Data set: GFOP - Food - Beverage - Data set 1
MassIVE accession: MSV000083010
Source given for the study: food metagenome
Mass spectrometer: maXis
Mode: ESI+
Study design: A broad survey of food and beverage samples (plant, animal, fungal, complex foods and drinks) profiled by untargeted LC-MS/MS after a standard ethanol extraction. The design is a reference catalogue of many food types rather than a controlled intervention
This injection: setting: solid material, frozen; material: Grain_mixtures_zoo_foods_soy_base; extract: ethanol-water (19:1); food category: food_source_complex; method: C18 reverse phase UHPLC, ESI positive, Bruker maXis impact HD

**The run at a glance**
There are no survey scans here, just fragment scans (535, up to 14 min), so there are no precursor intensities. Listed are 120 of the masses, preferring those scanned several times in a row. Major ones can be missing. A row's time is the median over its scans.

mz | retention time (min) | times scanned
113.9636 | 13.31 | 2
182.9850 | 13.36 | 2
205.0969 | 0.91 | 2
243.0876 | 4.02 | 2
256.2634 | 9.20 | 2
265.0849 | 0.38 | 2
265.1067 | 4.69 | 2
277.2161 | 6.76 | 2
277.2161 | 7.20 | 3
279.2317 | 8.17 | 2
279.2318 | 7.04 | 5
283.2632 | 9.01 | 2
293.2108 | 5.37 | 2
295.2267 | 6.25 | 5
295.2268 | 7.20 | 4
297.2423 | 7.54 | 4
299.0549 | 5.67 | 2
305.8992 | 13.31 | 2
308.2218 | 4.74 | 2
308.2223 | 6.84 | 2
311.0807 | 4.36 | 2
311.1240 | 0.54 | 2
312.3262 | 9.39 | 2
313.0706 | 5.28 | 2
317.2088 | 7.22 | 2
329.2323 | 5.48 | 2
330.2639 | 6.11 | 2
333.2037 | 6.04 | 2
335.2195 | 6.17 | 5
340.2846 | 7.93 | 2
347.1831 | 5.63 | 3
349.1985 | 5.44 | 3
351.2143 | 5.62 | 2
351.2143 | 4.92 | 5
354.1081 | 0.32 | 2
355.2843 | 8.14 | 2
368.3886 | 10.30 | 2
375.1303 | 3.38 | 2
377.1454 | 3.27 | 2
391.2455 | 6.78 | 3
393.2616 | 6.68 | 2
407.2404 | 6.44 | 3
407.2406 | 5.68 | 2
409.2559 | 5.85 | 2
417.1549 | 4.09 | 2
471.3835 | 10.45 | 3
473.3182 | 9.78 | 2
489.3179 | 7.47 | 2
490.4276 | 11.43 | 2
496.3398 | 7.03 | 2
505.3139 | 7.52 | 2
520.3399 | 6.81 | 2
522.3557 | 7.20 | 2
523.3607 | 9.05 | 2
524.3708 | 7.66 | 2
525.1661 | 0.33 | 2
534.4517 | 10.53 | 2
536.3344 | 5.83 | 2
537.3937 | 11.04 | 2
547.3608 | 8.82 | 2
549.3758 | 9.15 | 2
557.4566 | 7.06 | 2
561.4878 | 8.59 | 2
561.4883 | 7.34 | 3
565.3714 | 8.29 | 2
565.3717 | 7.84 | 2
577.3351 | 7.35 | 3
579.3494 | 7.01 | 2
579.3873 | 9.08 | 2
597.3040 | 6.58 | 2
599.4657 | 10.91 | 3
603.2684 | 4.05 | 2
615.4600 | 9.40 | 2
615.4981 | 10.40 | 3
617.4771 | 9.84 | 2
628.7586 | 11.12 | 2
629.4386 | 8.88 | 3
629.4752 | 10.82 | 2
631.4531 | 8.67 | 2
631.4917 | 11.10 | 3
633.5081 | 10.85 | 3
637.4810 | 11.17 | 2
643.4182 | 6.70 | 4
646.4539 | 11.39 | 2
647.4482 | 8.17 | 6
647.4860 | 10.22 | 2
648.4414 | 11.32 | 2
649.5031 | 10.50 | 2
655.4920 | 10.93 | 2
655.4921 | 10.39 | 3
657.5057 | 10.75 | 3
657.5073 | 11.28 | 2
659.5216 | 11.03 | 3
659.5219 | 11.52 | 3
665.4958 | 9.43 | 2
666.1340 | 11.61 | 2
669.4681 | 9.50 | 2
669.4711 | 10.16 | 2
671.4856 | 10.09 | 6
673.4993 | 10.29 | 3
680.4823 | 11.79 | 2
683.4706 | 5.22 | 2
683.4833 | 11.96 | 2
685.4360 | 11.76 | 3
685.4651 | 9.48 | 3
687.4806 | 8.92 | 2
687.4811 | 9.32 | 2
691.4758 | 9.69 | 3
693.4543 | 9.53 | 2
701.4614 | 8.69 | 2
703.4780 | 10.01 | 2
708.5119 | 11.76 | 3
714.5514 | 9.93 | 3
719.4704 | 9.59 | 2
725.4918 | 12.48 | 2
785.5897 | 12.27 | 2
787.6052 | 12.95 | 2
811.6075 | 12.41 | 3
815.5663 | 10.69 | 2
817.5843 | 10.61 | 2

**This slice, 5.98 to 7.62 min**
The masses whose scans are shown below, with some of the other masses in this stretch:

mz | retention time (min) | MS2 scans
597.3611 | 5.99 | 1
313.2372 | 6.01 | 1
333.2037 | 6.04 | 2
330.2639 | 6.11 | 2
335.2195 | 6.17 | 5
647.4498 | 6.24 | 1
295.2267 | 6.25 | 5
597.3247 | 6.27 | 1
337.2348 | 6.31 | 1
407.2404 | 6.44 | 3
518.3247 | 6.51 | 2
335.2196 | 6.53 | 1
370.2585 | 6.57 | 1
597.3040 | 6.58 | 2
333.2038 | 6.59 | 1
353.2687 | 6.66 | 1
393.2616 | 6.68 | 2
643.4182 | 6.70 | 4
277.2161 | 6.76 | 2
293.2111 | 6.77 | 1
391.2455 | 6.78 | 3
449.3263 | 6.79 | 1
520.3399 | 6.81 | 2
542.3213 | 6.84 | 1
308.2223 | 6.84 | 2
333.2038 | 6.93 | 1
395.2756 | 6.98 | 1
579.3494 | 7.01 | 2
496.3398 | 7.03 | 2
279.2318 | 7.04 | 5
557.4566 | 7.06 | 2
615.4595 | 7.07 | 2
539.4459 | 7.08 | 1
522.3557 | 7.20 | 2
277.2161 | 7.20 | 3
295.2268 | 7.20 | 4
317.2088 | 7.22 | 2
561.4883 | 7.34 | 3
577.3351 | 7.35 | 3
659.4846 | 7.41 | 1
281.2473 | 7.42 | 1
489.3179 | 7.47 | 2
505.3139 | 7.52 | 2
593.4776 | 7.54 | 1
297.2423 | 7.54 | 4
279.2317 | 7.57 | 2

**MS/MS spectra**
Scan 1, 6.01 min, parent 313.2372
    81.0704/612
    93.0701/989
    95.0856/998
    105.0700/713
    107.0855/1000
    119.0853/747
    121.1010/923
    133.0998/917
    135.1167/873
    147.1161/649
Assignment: Composition C18H33O4+; not identified further. Estimated probability 1.00.
Peaks: 147.1161 C11H15+ | 135.1167 C10H15+ | 121.1010 C9H13+ | 119.0853 C9H11+ | 107.0855 C8H11+ | 105.0700 C8H9+ | 95.0856 C7H11+ | 93.0701 C7H9+ | 81.0704 C6H9+

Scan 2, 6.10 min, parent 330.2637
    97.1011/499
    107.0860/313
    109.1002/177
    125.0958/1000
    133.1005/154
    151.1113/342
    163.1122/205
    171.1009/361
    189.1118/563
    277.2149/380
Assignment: Ion C18H36NO4+, likely [M+NH4]+ of C18H32O4; structure open. Estimated probability 0.91.
Peaks: 277.2149 C18H29O2+ (loss of 2 H2O + NH3) | 189.1118 C9H17O4+ | 171.1009 C9H15O3+ | 163.1122 C11H15O+ | 151.1113 C10H15O+ | 133.1005 C10H13+ | 125.0958 C8H13O+ | 109.1002 C8H13+ | 107.0860 C8H11+ | 97.1011 C7H13+

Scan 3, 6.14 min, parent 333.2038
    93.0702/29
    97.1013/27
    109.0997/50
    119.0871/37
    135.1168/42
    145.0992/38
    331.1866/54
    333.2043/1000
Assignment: Best ion formula, uncertain: C18H30NaO4+.

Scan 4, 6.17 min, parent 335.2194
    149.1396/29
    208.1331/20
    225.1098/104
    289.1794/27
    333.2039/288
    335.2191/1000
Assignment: Elutes with scan 2, and the two masses fit one molecule, C18H32O4, as [M+NH4]+ there and [M+Na]+ here. So this ion is probably C18H32NaO4+.

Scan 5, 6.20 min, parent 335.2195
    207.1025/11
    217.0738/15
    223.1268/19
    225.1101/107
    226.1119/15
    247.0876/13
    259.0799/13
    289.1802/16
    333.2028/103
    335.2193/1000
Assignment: Comes out with scan 2, and together they fit one molecule, C18H32O4, as [M+NH4]+ there and [M+Na]+ here. The ion is then C18H32NaO4+.

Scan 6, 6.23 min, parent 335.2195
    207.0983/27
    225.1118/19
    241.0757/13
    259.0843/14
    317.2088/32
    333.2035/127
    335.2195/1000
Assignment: Elutes with scan 2, and together they fit one molecule, C18H32O4, as [M+NH4]+ there and [M+Na]+ here. So this ion is probably C18H32NaO4+.

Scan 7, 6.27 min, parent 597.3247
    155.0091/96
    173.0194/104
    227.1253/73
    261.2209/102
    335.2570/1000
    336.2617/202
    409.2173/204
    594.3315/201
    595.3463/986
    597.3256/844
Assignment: No annotation.

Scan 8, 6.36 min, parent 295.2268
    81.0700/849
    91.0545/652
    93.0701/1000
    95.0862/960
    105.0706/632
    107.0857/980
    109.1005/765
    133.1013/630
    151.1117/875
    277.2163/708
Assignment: Ion C18H31O3+, likely [M+H]+ of C18H30O3; structure open. Estimated probability 0.94. Likely class: Fatty Acyls.
Peaks: 277.2163 C18H29O2+ (loss of H2O) | 151.1117 C10H15O+ | 133.1013 C10H13+ | 109.1005 C8H13+ | 107.0857 C8H11+ | 105.0706 C8H9+ | 95.0862 C7H11+ | 93.0701 C7H9+ | 91.0545 C7H7+ | 81.0700 C6H9+

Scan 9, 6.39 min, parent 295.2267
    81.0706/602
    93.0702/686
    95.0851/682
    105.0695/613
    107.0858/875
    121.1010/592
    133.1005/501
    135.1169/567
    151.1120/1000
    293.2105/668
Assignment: Ion C18H31O3+, likely [M+H]+ of C18H30O3; structure open. Estimated probability 0.92. Likely class: Fatty Acyls.
Peaks: 151.1120 C10H15O+ | 135.1169 C10H15+ | 133.1005 C10H13+ | 121.1010 C9H13+ | 107.0858 C8H11+ | 105.0695 C8H9+ | 95.0851 C7H11+ | 93.0702 C7H9+ | 81.0706 C6H9+

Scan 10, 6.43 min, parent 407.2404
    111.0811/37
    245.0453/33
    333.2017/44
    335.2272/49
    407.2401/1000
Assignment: Best ion formula, uncertain: C21H36NaO6+.

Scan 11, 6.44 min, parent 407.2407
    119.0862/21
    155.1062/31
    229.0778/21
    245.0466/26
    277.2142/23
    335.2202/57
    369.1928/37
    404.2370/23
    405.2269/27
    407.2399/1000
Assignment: Best ion formula, uncertain: C21H36NaO6+.

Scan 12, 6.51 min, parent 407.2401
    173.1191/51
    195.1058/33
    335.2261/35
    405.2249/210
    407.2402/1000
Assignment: Best ion formula, uncertain: C21H36NaO6+.

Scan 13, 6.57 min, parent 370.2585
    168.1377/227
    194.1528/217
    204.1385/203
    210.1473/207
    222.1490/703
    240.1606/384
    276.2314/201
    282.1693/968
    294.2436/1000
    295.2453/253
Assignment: Tentative formulas, best first: C20H36NO5+ 0.64. Assuming C20H36NO5+: assigned ions: 294.2436 C18H32NO2+, 282.1693 C15H24NO4+, 276.2314 C18H30NO+, 222.1490 C13H20NO2+, 194.1528 C12H20NO+, 168.1377 C10H18NO+.

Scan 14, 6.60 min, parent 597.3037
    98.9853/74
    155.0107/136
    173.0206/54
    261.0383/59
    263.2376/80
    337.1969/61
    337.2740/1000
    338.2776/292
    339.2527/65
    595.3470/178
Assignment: Tentatively the lipid LPI 18:2 (C27H49O12P, [M+H]+). Estimated probability 0.65.
Peaks: 339.2527 C20H35O4+ | 337.2740 C21H37O3+ | 263.2376 C18H31O+ | 261.0383 C13H9O6+ | 173.0206 C3H10O6P+ | 155.0107 C3H8O5P+

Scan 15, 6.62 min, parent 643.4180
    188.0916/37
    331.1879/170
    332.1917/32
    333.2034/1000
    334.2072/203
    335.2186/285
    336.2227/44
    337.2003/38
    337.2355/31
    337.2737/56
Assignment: No annotation.

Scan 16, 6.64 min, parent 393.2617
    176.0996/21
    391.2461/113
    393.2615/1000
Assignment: Best ion formula, uncertain: C21H38NaO5+. This scan alone may not settle the call.

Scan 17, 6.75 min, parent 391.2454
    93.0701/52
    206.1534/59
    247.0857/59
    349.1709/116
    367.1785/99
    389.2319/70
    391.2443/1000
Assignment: Best ion formula, uncertain: C21H36NaO5+. This scan alone may not settle the call.

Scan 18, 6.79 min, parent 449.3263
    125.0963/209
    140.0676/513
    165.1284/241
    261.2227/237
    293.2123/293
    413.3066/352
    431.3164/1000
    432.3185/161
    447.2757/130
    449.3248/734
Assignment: Best ion formula, uncertain: C27H45O5+.

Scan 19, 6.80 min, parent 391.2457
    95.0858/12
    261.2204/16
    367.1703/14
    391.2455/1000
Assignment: Best ion formula, uncertain: C21H36NaO5+. Estimated probability 0.74.
Peaks: 391.2455 C21H36NaO5+ (precursor) | 261.2204 C18H29O+ | 95.0858 C7H11+

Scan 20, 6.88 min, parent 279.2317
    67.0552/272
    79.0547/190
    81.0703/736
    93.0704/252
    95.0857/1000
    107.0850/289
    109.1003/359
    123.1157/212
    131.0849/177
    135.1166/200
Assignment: Probably FA 18:3, C18H30O2, as [M+H]+. Estimated probability 0.81.
Peaks: 135.1166 C10H15+ | 131.0849 C10H11+ | 109.1003 C8H13+ | 107.0850 C8H11+ | 95.0857 C7H11+ | 93.0704 C7H9+ | 81.0703 C6H9+ | 79.0547 C6H7+

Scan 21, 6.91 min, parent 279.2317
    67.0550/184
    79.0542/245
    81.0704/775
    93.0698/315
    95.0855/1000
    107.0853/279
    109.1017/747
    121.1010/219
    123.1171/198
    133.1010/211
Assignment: Probably FA 18:3, C18H30O2, as [M+H]+. Estimated probability 0.81.
Peaks: 133.1010 C10H13+ | 123.1171 C9H15+ | 121.1010 C9H13+ | 109.1017 C8H13+ | 107.0853 C8H11+ | 95.0855 C7H11+ | 93.0698 C7H9+ | 81.0704 C6H9+ | 79.0542 C6H7+ | 67.0550 C5H7+

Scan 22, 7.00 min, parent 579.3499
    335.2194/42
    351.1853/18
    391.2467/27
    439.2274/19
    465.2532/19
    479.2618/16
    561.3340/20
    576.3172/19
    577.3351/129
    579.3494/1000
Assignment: Best ion formula, uncertain: C30H52NaO9+.

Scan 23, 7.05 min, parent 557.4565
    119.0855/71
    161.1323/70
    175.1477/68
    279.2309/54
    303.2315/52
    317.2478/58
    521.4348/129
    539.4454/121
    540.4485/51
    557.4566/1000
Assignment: Appears at about the same time as scan 20, and the two masses fit one molecule, C18H30O2, as [M+H]+ there and [2M+H]+ here. So this ion is probably C36H61O4+.
Peaks: 557.4566 C36H61O4+ (precursor) | 539.4454 C36H59O3+ (loss of H2O) | 521.4348 C36H57O2+ (loss of 2 H2O) | 317.2478 C21H33O2+ | 303.2315 C20H31O2+ | 279.2309 C18H31O2+ | 175.1477 C13H19+ | 161.1323 C12H17+ | 119.0855 C9H11+

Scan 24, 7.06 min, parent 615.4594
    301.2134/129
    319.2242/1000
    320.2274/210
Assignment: Composition C36H64NaO6+; not identified further. Estimated probability 0.96. Likely class: Fatty Acyls.
Peaks: 319.2242 C18H32NaO3+ | 301.2134 C18H30NaO2+

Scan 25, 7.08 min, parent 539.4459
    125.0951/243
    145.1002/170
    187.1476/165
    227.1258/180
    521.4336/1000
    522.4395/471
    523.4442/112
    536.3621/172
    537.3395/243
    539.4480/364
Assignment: Best ion formula, uncertain: C36H59O3+. Estimated probability 0.80.
Peaks: 539.4480 C36H59O3+ (precursor) | 521.4336 C36H57O2+ (loss of H2O) | 187.1476 C14H19+ | 145.1002 C11H13+ | 125.0951 C8H13O+

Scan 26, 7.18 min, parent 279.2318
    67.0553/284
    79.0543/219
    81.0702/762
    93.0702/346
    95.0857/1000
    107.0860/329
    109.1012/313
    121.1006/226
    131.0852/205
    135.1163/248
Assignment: Probably FA 18:3, C18H30O2, as [M+H]+. Estimated probability 0.81.
Peaks: 135.1163 C10H15+ | 131.0852 C10H11+ | 121.1006 C9H13+ | 109.1012 C8H13+ | 107.0860 C8H11+ | 95.0857 C7H11+ | 93.0702 C7H9+ | 81.0702 C6H9+ | 79.0543 C6H7+

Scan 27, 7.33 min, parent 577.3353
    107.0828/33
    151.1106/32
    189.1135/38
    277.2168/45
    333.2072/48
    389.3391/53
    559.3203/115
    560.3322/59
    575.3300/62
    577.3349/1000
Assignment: Not annotated.

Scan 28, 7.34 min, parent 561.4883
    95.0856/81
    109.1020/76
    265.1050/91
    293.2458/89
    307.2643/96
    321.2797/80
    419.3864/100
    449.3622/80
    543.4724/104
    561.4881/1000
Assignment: Composition C36H65O4+; not identified further.

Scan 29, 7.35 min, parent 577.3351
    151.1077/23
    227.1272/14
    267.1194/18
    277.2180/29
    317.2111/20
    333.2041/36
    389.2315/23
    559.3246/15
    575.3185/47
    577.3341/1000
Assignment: Best ion formula, uncertain: C30H50NaO9+.

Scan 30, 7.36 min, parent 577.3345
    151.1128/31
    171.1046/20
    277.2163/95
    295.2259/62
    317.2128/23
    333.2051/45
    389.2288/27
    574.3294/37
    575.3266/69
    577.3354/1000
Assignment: Not annotated.

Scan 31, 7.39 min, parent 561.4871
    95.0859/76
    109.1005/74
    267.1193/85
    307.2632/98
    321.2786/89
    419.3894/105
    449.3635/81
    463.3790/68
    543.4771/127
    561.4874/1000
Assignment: Composition C36H65O4+; not identified further. Estimated probability 0.99.
Peaks: 561.4874 C36H65O4+ (precursor) | 543.4771 C36H63O3+ (loss of H2O) | 463.3790 C29H51O4+ (loss of C7H14) | 449.3635 C28H49O4+ | 419.3894 C28H51O2+ | 321.2786 C21H37O2+ | 307.2632 C20H35O2+ | 109.1005 C8H13+ | 95.0859 C7H11+

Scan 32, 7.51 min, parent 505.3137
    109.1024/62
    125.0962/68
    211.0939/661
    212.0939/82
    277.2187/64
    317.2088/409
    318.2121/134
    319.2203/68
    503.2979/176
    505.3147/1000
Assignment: Best ion formula, uncertain: C27H46NaO7+. Estimated probability 0.87.
Peaks: 505.3147 C27H46NaO7+ (precursor) | 317.2088 C18H30NaO3+ | 211.0939 C9H16NaO4+ | 125.0962 C8H13O+

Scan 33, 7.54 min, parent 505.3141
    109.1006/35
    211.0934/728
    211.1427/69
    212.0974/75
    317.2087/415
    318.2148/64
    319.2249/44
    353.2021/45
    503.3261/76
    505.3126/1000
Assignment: Best ion formula, uncertain: C27H46NaO7+. Estimated probability 0.87.
Peaks: 505.3126 C27H46NaO7+ (precursor) | 319.2249 C18H32NaO3+ | 317.2087 C18H30NaO3+ | 211.0934 C9H16NaO4+ | 109.1006 C8H13+

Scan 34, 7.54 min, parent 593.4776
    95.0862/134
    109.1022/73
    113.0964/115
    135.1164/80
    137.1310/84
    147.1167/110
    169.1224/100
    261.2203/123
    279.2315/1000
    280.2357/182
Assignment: Composition C36H65O6+; not identified further. Estimated probability 1.00. Likely class: Fatty Acyls.
Peaks: 279.2315 C18H31O2+ | 261.2203 C18H29O+ | 169.1224 C10H17O2+ | 147.1167 C11H15+ | 135.1164 C10H15+ | 113.0964 C7H13O+ | 95.0862 C7H11+

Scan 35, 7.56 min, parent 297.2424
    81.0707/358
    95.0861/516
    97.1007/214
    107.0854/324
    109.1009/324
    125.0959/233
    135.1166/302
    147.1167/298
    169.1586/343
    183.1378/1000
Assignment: Ion C18H33O3+, likely [M+H]+ of C18H32O3; structure open. Estimated probability 0.80.
Peaks: 183.1378 C11H19O2+ | 169.1586 C11H21O+ | 147.1167 C11H15+ | 135.1166 C10H15+ | 125.0959 C8H13O+ | 109.1009 C8H13+ | 107.0854 C8H11+ | 97.1007 C7H13+ | 95.0861 C7H11+ | 81.0707 C6H9+

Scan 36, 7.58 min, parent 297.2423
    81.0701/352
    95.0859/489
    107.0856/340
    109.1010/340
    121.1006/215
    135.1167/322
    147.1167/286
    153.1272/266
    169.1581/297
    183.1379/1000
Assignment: Composition C18H33O3+; not identified further. Estimated probability 1.00.
Peaks: 183.1379 C11H19O2+ | 169.1581 C11H21O+ | 153.1272 C10H17O+ | 147.1167 C11H15+ | 135.1167 C10H15+ | 121.1006 C9H13+ | 109.1010 C8H13+ | 107.0856 C8H11+ | 95.0859 C7H11+ | 81.0701 C6H9+

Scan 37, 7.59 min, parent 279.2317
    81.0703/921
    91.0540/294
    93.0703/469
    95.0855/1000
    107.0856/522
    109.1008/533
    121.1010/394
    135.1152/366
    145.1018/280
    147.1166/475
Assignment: Elutes with scan 35, and the two masses fit one molecule, C18H32O3, as [M+H]+ there and [M+H-H2O]+ here. Without that clue: Probably FA 18:3, C18H30O2, as [M+H]+. Estimated probability 0.80.
Peaks: 147.1166 C11H15+ | 145.1018 C11H13+ | 121.1010 C9H13+ | 109.1008 C8H13+ | 107.0856 C8H11+ | 95.0855 C7H11+ | 93.0703 C7H9+ | 91.0540 C7H7+ | 81.0703 C6H9+

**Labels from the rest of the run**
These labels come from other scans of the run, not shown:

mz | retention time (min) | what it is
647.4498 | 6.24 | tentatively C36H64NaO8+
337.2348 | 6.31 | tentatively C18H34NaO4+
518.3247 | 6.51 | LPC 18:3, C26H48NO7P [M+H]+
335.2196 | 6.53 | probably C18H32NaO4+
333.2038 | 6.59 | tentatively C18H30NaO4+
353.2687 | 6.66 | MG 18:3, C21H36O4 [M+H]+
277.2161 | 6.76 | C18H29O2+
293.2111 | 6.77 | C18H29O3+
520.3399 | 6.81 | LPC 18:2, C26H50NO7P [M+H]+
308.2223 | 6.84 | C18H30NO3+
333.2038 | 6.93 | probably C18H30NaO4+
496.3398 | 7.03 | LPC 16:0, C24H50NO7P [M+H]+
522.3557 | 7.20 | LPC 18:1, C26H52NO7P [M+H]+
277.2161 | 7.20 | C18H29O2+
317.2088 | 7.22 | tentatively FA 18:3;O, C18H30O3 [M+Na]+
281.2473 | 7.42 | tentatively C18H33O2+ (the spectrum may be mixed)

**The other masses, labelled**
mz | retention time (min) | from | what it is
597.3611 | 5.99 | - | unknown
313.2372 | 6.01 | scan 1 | C18H33O4+
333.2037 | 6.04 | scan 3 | tentatively C18H30NaO4+
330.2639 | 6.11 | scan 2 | probably C18H32O4 [M+NH4]+
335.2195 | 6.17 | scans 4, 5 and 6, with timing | probably [M+Na]+ of the molecule that gives 330.2639 (C18H32O4)
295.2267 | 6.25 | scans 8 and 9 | probably C18H30O3 [M+H]+
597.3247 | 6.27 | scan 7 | unknown
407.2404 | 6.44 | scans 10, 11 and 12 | tentatively C21H36NaO6+
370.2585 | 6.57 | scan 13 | unknown
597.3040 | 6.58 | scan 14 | tentatively LPI 18:2, C27H49O12P [M+H]+
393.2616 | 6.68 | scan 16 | tentatively C21H38NaO5+
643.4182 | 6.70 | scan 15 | unknown
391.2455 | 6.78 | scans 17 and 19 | tentatively C21H36NaO5+
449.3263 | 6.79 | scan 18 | tentatively C27H45O5+
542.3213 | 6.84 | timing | probably [M+Na]+ of the molecule that gives 520.3399 (LPC 18:2)
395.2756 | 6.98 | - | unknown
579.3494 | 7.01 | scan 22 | tentatively C30H52NaO9+
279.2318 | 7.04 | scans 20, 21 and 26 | likely FA 18:3, C18H30O2 [M+H]+
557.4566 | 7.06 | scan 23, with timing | probably [2M+H]+ of the molecule that gives 279.2318 (likely FA 18:3)
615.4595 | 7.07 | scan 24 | C36H64NaO6+
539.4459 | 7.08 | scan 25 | tentatively C36H59O3+
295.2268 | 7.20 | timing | probably [M+H]+ of the molecule that gives 317.2088 (tentatively FA 18:3;O)
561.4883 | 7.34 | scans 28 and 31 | probably C36H65O4+
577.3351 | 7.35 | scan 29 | tentatively C30H50NaO9+
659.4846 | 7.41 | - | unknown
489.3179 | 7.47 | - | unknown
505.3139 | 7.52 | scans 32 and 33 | tentatively C27H46NaO7+
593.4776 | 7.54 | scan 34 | C36H65O6+
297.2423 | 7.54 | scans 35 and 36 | probably C18H32O3 [M+H]+
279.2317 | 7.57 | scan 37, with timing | likely FA 18:3, C18H30O2 [M+H]+, though it may just be [M+H-H2O]+ of the molecule that gives 297.2423 (C18H32O3)

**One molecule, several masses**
- At 6.11 min, 2 masses probably come from one molecule, C18H32O4: 330.2639 [M+NH4]+ and 335.2195 [M+Na]+.
- At 6.81 min, 2 masses probably come from one molecule, LPC 18:2 (C26H50NO7P): 520.3399 [M+H]+ and 542.3213 [M+Na]+.
- At 7.04 min, 2 masses probably come from one molecule, likely FA 18:3 (C18H30O2): 279.2318 [M+H]+ and 557.4566 [2M+H]+.
- At 7.22 min, 2 masses probably come from one molecule, tentatively FA 18:3;O (C18H30O3): 317.2088 [M+Na]+ and 295.2268 [M+H]+.